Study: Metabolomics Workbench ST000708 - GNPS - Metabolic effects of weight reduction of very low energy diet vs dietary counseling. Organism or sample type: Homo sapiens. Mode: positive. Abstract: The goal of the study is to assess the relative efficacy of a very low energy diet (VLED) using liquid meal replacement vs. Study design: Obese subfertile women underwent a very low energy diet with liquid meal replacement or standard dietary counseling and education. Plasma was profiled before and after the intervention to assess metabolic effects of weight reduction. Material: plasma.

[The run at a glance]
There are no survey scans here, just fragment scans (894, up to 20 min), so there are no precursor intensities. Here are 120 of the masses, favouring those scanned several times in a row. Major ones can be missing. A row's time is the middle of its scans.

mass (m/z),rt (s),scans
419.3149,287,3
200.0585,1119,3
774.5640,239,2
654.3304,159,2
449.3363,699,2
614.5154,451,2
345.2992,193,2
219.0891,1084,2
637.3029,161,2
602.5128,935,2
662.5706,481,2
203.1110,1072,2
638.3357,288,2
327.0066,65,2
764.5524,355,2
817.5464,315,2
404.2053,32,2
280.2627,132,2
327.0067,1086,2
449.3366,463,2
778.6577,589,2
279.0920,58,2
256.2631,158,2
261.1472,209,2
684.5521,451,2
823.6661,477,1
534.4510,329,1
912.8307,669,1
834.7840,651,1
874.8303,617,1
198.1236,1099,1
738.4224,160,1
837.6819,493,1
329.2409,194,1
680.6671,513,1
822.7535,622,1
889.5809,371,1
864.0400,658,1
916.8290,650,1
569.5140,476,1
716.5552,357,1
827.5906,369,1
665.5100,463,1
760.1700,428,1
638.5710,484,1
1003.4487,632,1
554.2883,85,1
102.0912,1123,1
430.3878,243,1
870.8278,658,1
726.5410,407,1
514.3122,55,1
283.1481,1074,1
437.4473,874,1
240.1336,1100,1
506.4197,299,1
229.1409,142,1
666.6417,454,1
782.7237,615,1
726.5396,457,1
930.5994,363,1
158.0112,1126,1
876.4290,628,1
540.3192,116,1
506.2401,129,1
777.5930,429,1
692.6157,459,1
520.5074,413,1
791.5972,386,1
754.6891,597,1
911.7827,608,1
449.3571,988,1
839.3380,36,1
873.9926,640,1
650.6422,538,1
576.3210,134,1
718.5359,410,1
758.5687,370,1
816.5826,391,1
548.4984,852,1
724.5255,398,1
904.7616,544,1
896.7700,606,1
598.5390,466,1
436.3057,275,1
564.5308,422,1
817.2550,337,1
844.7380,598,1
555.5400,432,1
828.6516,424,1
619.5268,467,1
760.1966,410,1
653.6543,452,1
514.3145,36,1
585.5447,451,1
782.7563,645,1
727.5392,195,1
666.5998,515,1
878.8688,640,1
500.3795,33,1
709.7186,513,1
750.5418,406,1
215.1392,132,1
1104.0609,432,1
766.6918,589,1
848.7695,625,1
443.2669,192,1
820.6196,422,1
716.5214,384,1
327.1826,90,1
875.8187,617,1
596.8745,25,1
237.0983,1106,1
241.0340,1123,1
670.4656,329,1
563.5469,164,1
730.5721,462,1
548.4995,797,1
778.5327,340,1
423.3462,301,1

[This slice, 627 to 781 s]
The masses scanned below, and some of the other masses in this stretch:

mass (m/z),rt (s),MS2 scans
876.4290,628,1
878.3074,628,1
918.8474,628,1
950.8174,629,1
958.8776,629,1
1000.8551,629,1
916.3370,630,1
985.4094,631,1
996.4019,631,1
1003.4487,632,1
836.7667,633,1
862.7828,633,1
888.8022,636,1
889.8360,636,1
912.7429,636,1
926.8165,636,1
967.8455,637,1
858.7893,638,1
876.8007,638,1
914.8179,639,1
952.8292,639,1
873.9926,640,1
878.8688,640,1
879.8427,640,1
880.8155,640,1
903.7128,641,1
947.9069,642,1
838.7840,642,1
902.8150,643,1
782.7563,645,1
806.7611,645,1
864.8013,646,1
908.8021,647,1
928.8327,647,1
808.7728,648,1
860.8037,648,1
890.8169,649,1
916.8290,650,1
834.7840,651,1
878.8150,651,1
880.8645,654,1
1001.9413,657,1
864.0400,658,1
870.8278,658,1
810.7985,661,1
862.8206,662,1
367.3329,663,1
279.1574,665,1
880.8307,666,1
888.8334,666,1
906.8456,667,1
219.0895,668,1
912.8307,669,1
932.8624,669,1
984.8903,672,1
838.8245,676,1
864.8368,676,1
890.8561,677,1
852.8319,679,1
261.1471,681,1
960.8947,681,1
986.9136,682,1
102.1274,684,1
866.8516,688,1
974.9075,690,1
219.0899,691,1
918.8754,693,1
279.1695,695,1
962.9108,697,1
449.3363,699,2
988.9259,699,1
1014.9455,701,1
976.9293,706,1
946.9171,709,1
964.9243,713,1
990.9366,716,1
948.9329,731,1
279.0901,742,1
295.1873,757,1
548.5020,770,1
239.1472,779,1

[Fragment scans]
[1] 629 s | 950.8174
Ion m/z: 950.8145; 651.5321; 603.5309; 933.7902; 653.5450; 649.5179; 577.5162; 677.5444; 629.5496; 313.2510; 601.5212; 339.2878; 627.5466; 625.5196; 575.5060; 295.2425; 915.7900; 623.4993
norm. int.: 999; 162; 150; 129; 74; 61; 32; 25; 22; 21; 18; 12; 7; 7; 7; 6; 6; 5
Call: Lipid: TG 58:7 (C61H104O6, [M+NH4]+). Only the total of carbons and double bonds is known.
Peak formulas, by exact mass:
950.8145 C61H108NO6+ precursor
933.7902 C61H105O6+ (loss of NH3)
677.5444 C45H73O4+
653.5450 C43H73O4+
651.5321 C43H71O4+
649.5179 C43H69O4+
629.5496 C41H73O4+
625.5196 C41H69O4+
603.5309 C39H71O4+
577.5162 C37H69O4+
339.2878 C21H39O3+
313.2510 C22H33O+

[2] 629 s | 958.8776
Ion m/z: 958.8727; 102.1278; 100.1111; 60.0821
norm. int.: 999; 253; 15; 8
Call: Tentative composition C61H116NO6+. A better scan would help confirm this.

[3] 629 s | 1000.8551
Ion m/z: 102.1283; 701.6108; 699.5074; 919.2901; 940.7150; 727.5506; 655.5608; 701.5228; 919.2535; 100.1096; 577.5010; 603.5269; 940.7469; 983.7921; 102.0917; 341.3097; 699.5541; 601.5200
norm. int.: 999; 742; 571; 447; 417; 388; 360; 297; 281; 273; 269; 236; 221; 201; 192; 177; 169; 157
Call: Low-mass fragments fit 102.1283 C6H16N+, 102.0917 C5H12NO+.

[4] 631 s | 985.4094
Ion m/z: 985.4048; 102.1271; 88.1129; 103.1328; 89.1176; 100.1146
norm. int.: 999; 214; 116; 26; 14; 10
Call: Low-mass fragments fit 102.1271 C6H16N+, 88.1129 C5H14N+.

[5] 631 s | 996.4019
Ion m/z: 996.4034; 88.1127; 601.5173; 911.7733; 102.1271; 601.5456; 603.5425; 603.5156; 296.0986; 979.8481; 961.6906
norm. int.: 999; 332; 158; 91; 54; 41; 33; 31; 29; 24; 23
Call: Low-mass fragments fit 102.1271 C6H16N+, 88.1127 C5H14N+.

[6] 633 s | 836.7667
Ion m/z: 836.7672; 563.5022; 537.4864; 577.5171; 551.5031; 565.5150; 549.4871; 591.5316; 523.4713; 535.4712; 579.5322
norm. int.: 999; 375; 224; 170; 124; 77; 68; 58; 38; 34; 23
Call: Lipid: TG 49:1 (C52H98O6, [M+NH4]+). Only the total of carbons and double bonds is known.
Peak formulas, by exact mass:
836.7672 C52H102NO6+ precursor
591.5316 C38H71O4+
579.5322 C37H71O4+
577.5171 C37H69O4+
565.5150 C36H69O4+
563.5022 C36H67O4+
551.5031 C35H67O4+
549.4871 C35H65O4+
537.4864 C34H65O4+
535.4712 C34H63O4+
523.4713 C33H63O4+

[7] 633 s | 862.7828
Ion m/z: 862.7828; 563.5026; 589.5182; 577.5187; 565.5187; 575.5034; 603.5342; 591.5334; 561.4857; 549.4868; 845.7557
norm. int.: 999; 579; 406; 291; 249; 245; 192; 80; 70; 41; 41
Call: [M+NH4]+ of TG 51:2, C54H100O6 (rule-based lipid annotation).
Peak formulas, by exact mass:
862.7828 C54H104NO6+ precursor
845.7557 C54H101O6+ (loss of NH3)
603.5342 C39H71O4+
591.5334 C38H71O4+
589.5182 C38H69O4+
577.5187 C37H69O4+
575.5034 C37H67O4+
565.5187 C36H69O4+
563.5026 C36H67O4+
561.4857 C36H65O4+
549.4868 C35H65O4+

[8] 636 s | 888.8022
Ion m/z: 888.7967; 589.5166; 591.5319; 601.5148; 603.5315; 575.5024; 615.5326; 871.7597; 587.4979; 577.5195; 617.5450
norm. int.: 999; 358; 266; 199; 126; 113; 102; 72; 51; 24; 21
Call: The ion is C56H106NO6+. Class: Glycerolipids.
Peak formulas, by exact mass:
888.7967 C56H106NO6+ precursor
617.5450 C40H73O4+
615.5326 C40H71O4+
603.5315 C39H71O4+
601.5148 C39H69O4+
591.5319 C38H71O4+
589.5166 C38H69O4+
587.4979 C38H67O4+
577.5195 C37H69O4+
575.5024 C37H67O4+

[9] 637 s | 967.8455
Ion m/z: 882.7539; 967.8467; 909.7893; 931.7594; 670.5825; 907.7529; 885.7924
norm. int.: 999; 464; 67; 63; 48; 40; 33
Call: Tentative composition C61H111N2O6+. Another ion of the same compound would help confirm this.
Peak formulas, by exact mass:
967.8467 C61H111N2O6+ precursor
909.7893 C59H105O6+ (loss of C2H6N2)
882.7539 C56H100NO6+ (loss of C5H11N)

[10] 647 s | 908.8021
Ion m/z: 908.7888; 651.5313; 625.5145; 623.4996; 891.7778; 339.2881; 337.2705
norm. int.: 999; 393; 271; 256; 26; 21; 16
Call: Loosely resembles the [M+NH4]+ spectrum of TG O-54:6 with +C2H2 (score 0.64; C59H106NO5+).

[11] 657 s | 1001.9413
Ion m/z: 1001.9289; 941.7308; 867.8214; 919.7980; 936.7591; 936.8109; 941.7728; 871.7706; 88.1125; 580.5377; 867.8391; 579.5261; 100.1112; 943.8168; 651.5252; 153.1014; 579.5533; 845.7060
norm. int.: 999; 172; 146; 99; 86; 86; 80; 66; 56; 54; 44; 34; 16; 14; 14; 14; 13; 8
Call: Low-mass fragments fit 100.1112 C6H14N+, 88.1125 C5H14N+.

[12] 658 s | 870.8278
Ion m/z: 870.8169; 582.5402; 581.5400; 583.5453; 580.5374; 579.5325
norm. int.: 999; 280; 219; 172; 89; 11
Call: Tentative composition C57H108NO4+. Another ion of the same compound would help confirm this.
Peak formulas, by exact mass:
870.8169 C57H108NO4+ precursor
583.5453 C40H71O2+
582.5402 C36H72NO4+
579.5325 C37H71O4+

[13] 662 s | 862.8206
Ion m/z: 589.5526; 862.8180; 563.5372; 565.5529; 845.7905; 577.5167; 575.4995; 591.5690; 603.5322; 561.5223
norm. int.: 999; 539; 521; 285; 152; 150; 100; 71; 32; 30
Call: [M+NH4]+ of TG O-52:2, C55H104O5; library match, given at the level the spectrum supports. Compound class: ether triacylglycerol.
Peak formulas, by exact mass:
862.8180 C55H108NO5+ precursor
591.5690 C39H75O3+
589.5526 C39H73O3+
577.5167 C37H69O4+
563.5372 C37H71O3+
561.5223 C37H69O3+

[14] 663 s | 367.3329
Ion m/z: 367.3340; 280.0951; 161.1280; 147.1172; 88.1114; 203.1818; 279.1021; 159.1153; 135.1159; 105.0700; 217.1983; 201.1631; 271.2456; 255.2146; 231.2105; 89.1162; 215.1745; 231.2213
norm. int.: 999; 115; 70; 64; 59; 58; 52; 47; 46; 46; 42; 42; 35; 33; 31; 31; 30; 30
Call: Tentative composition C27H43+. A better scan would help confirm this.

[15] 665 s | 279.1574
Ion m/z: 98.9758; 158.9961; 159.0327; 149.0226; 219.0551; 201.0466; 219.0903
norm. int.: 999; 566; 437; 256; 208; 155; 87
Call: Probably not a sample metabolite as such: calcium adduct ion, CaC10H27N2O4+.

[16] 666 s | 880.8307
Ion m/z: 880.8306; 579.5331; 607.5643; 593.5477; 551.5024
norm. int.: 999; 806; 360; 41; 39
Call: triacylglycerol; TG 52:0; C55H106O6; [M+NH4]+.
Peak formulas, by exact mass:
880.8306 C55H110NO6+ precursor
607.5643 C39H75O4+
593.5477 C38H73O4+
579.5331 C37H71O4+
551.5024 C35H67O4+

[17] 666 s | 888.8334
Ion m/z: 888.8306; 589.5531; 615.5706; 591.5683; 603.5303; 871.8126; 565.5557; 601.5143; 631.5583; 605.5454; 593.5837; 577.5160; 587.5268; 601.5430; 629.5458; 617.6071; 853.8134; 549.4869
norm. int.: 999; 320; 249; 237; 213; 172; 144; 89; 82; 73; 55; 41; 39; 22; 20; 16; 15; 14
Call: Tentative composition C57H110NO5+.
Peak formulas, by exact mass:
888.8306 C57H110NO5+ precursor
871.8126 C57H107O5+ (loss of NH3)
615.5706 C41H75O3+
605.5454 C39H73O4+
603.5303 C39H71O4+
593.5837 C39H77O3+
591.5683 C39H75O3+
589.5531 C39H73O3+
587.5268 C38H69NO3+•
577.5160 C37H69O4+
565.5557 C37H73O3+
549.4869 C35H65O4+

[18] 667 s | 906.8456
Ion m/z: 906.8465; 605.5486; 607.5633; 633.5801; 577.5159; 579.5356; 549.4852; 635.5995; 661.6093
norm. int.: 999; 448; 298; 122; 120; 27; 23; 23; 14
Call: [M+NH4]+ of TG 54:1, C57H108O6 (rule-based lipid annotation). Only the total of carbons and double bonds is known.
Peak formulas, by exact mass:
906.8465 C57H112NO6+ precursor
635.5995 C41H79O4+
633.5801 C41H77O4+
607.5633 C39H75O4+
605.5486 C39H73O4+
579.5356 C37H71O4+
577.5159 C37H69O4+
549.4852 C35H65O4+

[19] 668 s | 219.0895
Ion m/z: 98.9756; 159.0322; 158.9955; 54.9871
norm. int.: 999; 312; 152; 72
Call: Reads as metal adduct ion.

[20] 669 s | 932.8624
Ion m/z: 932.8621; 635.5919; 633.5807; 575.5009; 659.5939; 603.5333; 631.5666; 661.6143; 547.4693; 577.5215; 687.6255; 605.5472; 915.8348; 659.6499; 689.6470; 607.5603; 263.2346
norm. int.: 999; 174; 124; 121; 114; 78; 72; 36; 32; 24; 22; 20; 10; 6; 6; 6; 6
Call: [M+NH4]+ of TG 56:2, C59H110O6 (rule-based lipid annotation). Only the total of carbons and double bonds is known.
Peak formulas, by exact mass:
932.8621 C59H114NO6+ precursor
915.8348 C59H111O6+ (loss of NH3)
687.6255 C45H83O4+
661.6143 C43H81O4+
659.5939 C43H79O4+
635.5919 C41H79O4+
633.5807 C41H77O4+
631.5666 C41H75O4+
605.5472 C39H73O4+
603.5333 C39H71O4+
577.5215 C37H69O4+
575.5009 C37H67O4+
547.4693 C35H63O4+

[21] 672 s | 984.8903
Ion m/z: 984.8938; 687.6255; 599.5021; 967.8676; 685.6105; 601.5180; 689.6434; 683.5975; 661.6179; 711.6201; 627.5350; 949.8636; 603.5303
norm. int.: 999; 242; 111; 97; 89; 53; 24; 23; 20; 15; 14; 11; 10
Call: Level 3: TG 60:4 | C63H114O6 | [M+NH4]+.
Peak formulas, by exact mass:
984.8938 C63H118NO6+ precursor
967.8676 C63H115O6+ (loss of NH3)
689.6434 C45H85O4+
687.6255 C45H83O4+
685.6105 C45H81O4+
683.5975 C45H79O4+
627.5350 C41H71O4+
603.5303 C39H71O4+
601.5180 C39H69O4+
599.5021 C39H67O4+

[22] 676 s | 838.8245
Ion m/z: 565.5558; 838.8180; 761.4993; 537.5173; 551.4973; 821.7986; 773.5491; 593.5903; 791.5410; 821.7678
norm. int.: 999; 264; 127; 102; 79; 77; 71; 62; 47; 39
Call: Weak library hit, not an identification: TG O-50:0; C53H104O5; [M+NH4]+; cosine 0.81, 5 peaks.

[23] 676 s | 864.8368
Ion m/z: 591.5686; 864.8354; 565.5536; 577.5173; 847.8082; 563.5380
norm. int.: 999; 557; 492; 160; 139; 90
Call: Tentative composition C55H110NO5+.
Peak formulas, by exact mass:
864.8354 C55H110NO5+ precursor
847.8082 C55H107O5+ (loss of NH3)
591.5686 C39H75O3+
565.5536 C37H73O3+
563.5380 C37H71O3+

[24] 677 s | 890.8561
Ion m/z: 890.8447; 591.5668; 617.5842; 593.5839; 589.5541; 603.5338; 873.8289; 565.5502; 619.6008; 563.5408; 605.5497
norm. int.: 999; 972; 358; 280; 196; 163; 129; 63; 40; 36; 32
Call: Tentative composition C57H112NO5+.
Peak formulas, by exact mass:
890.8447 C57H112NO5+ precursor
873.8289 C57H109O5+ (loss of NH3)
619.6008 C41H79O3+
617.5842 C41H77O3+
593.5839 C39H77O3+
591.5668 C39H75O3+
589.5541 C39H73O3+
565.5502 C37H73O3+

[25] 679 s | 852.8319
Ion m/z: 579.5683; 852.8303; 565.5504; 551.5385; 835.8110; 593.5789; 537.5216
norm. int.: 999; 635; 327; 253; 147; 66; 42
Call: C54H110NO5+; most likely C54H106O5 as [M+NH4]+. No structure assigned.
Peak formulas, by exact mass:
852.8303 C54H110NO5+ precursor
835.8110 C54H107O5+ (loss of NH3)
579.5683 C38H75O3+
565.5504 C37H73O3+
551.5385 C36H71O3+
537.5216 C35H69O3+

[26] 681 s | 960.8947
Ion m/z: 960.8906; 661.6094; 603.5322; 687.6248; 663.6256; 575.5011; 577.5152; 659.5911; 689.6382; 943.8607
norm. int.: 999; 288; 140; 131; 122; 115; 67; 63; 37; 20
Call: Level 3: TG 58:2 | C61H114O6 | [M+NH4]+.
Peak formulas, by exact mass:
960.8906 C61H118NO6+ precursor
943.8607 C61H115O6+ (loss of NH3)
689.6382 C45H85O4+
687.6248 C45H83O4+
663.6256 C43H83O4+
661.6094 C43H81O4+
659.5911 C43H79O4+
603.5322 C39H71O4+
577.5152 C37H69O4+
575.5011 C37H67O4+

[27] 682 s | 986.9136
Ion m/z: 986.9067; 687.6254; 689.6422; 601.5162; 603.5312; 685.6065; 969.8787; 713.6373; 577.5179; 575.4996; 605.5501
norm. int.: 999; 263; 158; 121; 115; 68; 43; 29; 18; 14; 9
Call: [M+NH4]+ of TG 60:3, C63H116O6 (rule-based lipid annotation).
Peak formulas, by exact mass:
986.9067 C63H120NO6+ precursor
969.8787 C63H117O6+ (loss of NH3)
713.6373 C47H85O4+
689.6422 C45H85O4+
687.6254 C45H83O4+
685.6065 C45H81O4+
603.5312 C39H71O4+
601.5162 C39H69O4+
577.5179 C37H69O4+
575.4996 C37H67O4+

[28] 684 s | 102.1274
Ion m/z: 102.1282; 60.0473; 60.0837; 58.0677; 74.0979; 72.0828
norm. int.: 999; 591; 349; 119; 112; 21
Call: Tentative composition C6H16N+. Some main peaks are unassigned, so the spectrum may be mixed.

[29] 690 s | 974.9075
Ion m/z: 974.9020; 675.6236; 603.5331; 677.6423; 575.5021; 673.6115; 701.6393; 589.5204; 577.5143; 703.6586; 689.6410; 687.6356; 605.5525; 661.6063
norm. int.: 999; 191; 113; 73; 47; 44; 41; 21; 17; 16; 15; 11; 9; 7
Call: triacylglycerol; TG 59:2; C62H116O6; [M+NH4]+. Only the total of carbons and double bonds is known.
Peak formulas, by exact mass:
974.9020 C62H120NO6+ precursor
703.6586 C46H87O4+
701.6393 C46H85O4+
689.6410 C45H85O4+
677.6423 C44H85O4+
675.6236 C44H83O4+
673.6115 C44H81O4+
605.5525 C39H73O4+
603.5331 C39H71O4+
589.5204 C38H69O4+
577.5143 C37H69O4+
575.5021 C37H67O4+

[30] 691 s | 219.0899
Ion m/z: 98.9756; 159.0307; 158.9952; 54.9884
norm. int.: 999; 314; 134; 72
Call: Reads as metal adduct ion.

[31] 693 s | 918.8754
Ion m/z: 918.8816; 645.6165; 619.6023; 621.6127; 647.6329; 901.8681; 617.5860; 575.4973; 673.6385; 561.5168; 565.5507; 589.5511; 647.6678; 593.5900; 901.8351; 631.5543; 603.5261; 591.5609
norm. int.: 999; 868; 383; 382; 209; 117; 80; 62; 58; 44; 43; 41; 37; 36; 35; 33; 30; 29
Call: Tentative composition C59H116NO5+.
Peak formulas, by exact mass:
918.8816 C59H116NO5+ precursor
647.6678 C44H87O2+
647.6329 C43H83O3+
645.6165 C43H81O3+
621.6127 C41H81O3+
619.6023 C41H79O3+
617.5860 C41H77O3+
589.5511 C39H73O3+
565.5507 C37H73O3+

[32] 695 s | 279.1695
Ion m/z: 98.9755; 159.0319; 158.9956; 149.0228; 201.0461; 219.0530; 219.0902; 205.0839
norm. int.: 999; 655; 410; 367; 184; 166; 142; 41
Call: Tentative composition C15H23N2O3+. The call may need more than this one scan. Some main peaks are unassigned, so the spectrum may be mixed.

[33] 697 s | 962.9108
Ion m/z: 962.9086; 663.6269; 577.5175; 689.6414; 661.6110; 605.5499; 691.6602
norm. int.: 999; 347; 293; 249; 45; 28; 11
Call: Level 3: TG 58:1 | C61H116O6 | [M+NH4]+.
Peak formulas, by exact mass:
962.9086 C61H120NO6+ precursor
689.6414 C45H85O4+
663.6269 C43H83O4+
661.6110 C43H81O4+
605.5499 C39H73O4+
577.5175 C37H69O4+

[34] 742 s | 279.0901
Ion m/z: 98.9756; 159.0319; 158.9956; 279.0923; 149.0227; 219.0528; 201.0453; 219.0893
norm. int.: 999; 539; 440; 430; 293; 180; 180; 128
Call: Reads as metal adduct ion.

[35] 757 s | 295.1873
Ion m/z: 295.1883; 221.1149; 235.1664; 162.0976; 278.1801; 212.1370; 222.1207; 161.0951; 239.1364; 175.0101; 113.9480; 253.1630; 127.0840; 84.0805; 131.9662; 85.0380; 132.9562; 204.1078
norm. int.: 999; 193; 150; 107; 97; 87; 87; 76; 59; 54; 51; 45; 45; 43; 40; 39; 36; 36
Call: Losses from the precursor: C2H4O2 to 235.1664. Low-mass fragments fit 84.0805 C5H10N+. Commonly read as 84.0805 (lysine or pipecolate immonium), though other structures fit.

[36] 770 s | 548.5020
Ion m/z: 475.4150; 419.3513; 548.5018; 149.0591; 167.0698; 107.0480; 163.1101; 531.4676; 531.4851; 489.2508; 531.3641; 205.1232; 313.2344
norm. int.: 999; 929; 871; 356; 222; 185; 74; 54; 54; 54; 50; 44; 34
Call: [M+NH4]+ of C35H62O3; probably Irganox 1076, CCCCCCCCCCCCCCCCCCOC(=O)CCc1cc(C(C)(C)C)c(O)c(C(C)(C)C)c1 or a near isomer. Class: Fatty Acyls.
Candidates for C35H62O3 [M+NH4]+, with the chance of each:
39% Irganox 1076, CCCCCCCCCCCCCCCCCCOC(=O)CCc1cc(C(C)(C)C)c(O)c(C(C)(C)C)c1
3% octadecyl 3-(2,3-ditert-butyl-4-hydroxyphenyl)propanoate, CCCCCCCCCCCCCCCCCCOC(=O)CCc1ccc(O)c(C(C)(C)C)c1C(C)(C)C
58% something else
Peak formulas, by exact mass:
548.5018 C35H66NO3+ precursor
475.4150 C31H55O3+ (loss of C4H11N)
419.3513 C27H47O3+
205.1232 C13H17O2+
167.0698 C9H11O3+
163.1101 C11H15O+
149.0591 C9H9O2+
107.0480 C7H7O+

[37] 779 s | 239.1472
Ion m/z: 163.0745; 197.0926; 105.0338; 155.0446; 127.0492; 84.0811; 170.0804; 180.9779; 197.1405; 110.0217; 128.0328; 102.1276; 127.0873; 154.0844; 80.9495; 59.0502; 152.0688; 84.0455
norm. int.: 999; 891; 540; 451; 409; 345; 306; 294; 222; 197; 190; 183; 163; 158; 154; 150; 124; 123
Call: Low-mass fragments fit 127.0873 C6H11N2O+, 102.1276 C6H16N+, 84.0811 C5H10N+, 59.0502 C3H7O+. Commonly read as 84.0811 (lysine or pipecolate immonium), though other structures fit.

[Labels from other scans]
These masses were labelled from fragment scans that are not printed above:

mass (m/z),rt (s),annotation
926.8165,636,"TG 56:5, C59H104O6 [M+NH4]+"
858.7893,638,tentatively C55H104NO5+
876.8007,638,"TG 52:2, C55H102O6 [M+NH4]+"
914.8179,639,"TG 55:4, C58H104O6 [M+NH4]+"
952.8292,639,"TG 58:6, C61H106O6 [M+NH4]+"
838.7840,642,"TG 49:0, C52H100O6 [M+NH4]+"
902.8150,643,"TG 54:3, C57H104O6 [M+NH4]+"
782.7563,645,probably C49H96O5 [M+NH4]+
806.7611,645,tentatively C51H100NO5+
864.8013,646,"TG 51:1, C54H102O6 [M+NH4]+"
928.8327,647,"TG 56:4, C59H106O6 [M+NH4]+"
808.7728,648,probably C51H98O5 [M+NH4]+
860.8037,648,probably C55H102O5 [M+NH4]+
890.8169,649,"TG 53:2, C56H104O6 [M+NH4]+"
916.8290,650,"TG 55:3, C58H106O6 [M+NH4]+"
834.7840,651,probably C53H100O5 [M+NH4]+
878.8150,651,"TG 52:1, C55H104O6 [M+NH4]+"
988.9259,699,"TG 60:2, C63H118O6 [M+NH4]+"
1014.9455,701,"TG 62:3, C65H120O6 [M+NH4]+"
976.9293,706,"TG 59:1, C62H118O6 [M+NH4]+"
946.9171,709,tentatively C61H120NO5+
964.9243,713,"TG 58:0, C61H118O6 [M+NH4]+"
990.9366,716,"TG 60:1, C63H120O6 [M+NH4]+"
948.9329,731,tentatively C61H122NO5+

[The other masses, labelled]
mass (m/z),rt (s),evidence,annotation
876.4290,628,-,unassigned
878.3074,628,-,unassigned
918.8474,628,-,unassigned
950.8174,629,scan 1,"TG 58:7, C61H104O6 [M+NH4]+"
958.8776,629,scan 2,tentatively C61H116NO6+
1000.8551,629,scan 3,unassigned
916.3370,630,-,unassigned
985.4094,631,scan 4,unassigned
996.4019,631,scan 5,unassigned
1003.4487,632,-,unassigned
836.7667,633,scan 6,"TG 49:1, C52H98O6 [M+NH4]+"
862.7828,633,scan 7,"TG 51:2, C54H100O6 [M+NH4]+"
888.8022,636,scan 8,C56H106NO6+
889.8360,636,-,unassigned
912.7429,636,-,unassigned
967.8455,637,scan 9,tentatively C61H111N2O6+
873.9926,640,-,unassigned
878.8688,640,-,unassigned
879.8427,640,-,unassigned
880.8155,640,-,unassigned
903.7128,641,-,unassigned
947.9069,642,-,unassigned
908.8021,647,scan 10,unassigned
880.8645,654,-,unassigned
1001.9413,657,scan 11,unassigned
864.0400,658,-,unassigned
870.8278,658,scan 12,tentatively C57H108NO4+
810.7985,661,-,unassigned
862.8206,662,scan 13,"putatively TG O-52:2, C55H104O5 [M+NH4]+"
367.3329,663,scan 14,tentatively C27H43+
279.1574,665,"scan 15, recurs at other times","probably a calcium adduct ion (perhaps background, or a peak's tail)"
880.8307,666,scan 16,"TG 52:0, C55H106O6 [M+NH4]+"
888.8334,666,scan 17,tentatively C57H110NO5+
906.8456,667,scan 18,"TG 54:1, C57H108O6 [M+NH4]+"
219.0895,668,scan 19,probably a metal adduct ion
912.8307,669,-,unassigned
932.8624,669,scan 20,"TG 56:2, C59H110O6 [M+NH4]+"
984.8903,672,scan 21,"TG 60:4, C63H114O6 [M+NH4]+"
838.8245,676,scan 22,unassigned
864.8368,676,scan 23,tentatively C55H110NO5+
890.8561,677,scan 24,tentatively C57H112NO5+
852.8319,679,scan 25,probably C54H106O5 [M+NH4]+
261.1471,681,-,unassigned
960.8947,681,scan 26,"TG 58:2, C61H114O6 [M+NH4]+"
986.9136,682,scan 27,"TG 60:3, C63H116O6 [M+NH4]+"
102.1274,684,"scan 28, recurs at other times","tentatively C6H16N+ (the spectrum may be mixed) (perhaps background, or a peak's tail)"
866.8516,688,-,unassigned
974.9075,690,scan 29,"TG 59:2, C62H116O6 [M+NH4]+"
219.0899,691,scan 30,probably a metal adduct ion
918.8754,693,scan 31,tentatively C59H116NO5+
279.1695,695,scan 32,tentatively C15H23N2O3+ (the spectrum may be mixed)
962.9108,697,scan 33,"TG 58:1, C61H116O6 [M+NH4]+"
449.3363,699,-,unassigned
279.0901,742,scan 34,probably a metal adduct ion
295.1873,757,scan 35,unassigned
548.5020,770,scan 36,"likely Irganox 1076 or an isomer, C35H62O3 [M+NH4]+, usually a lab contaminant"
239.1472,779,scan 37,unassigned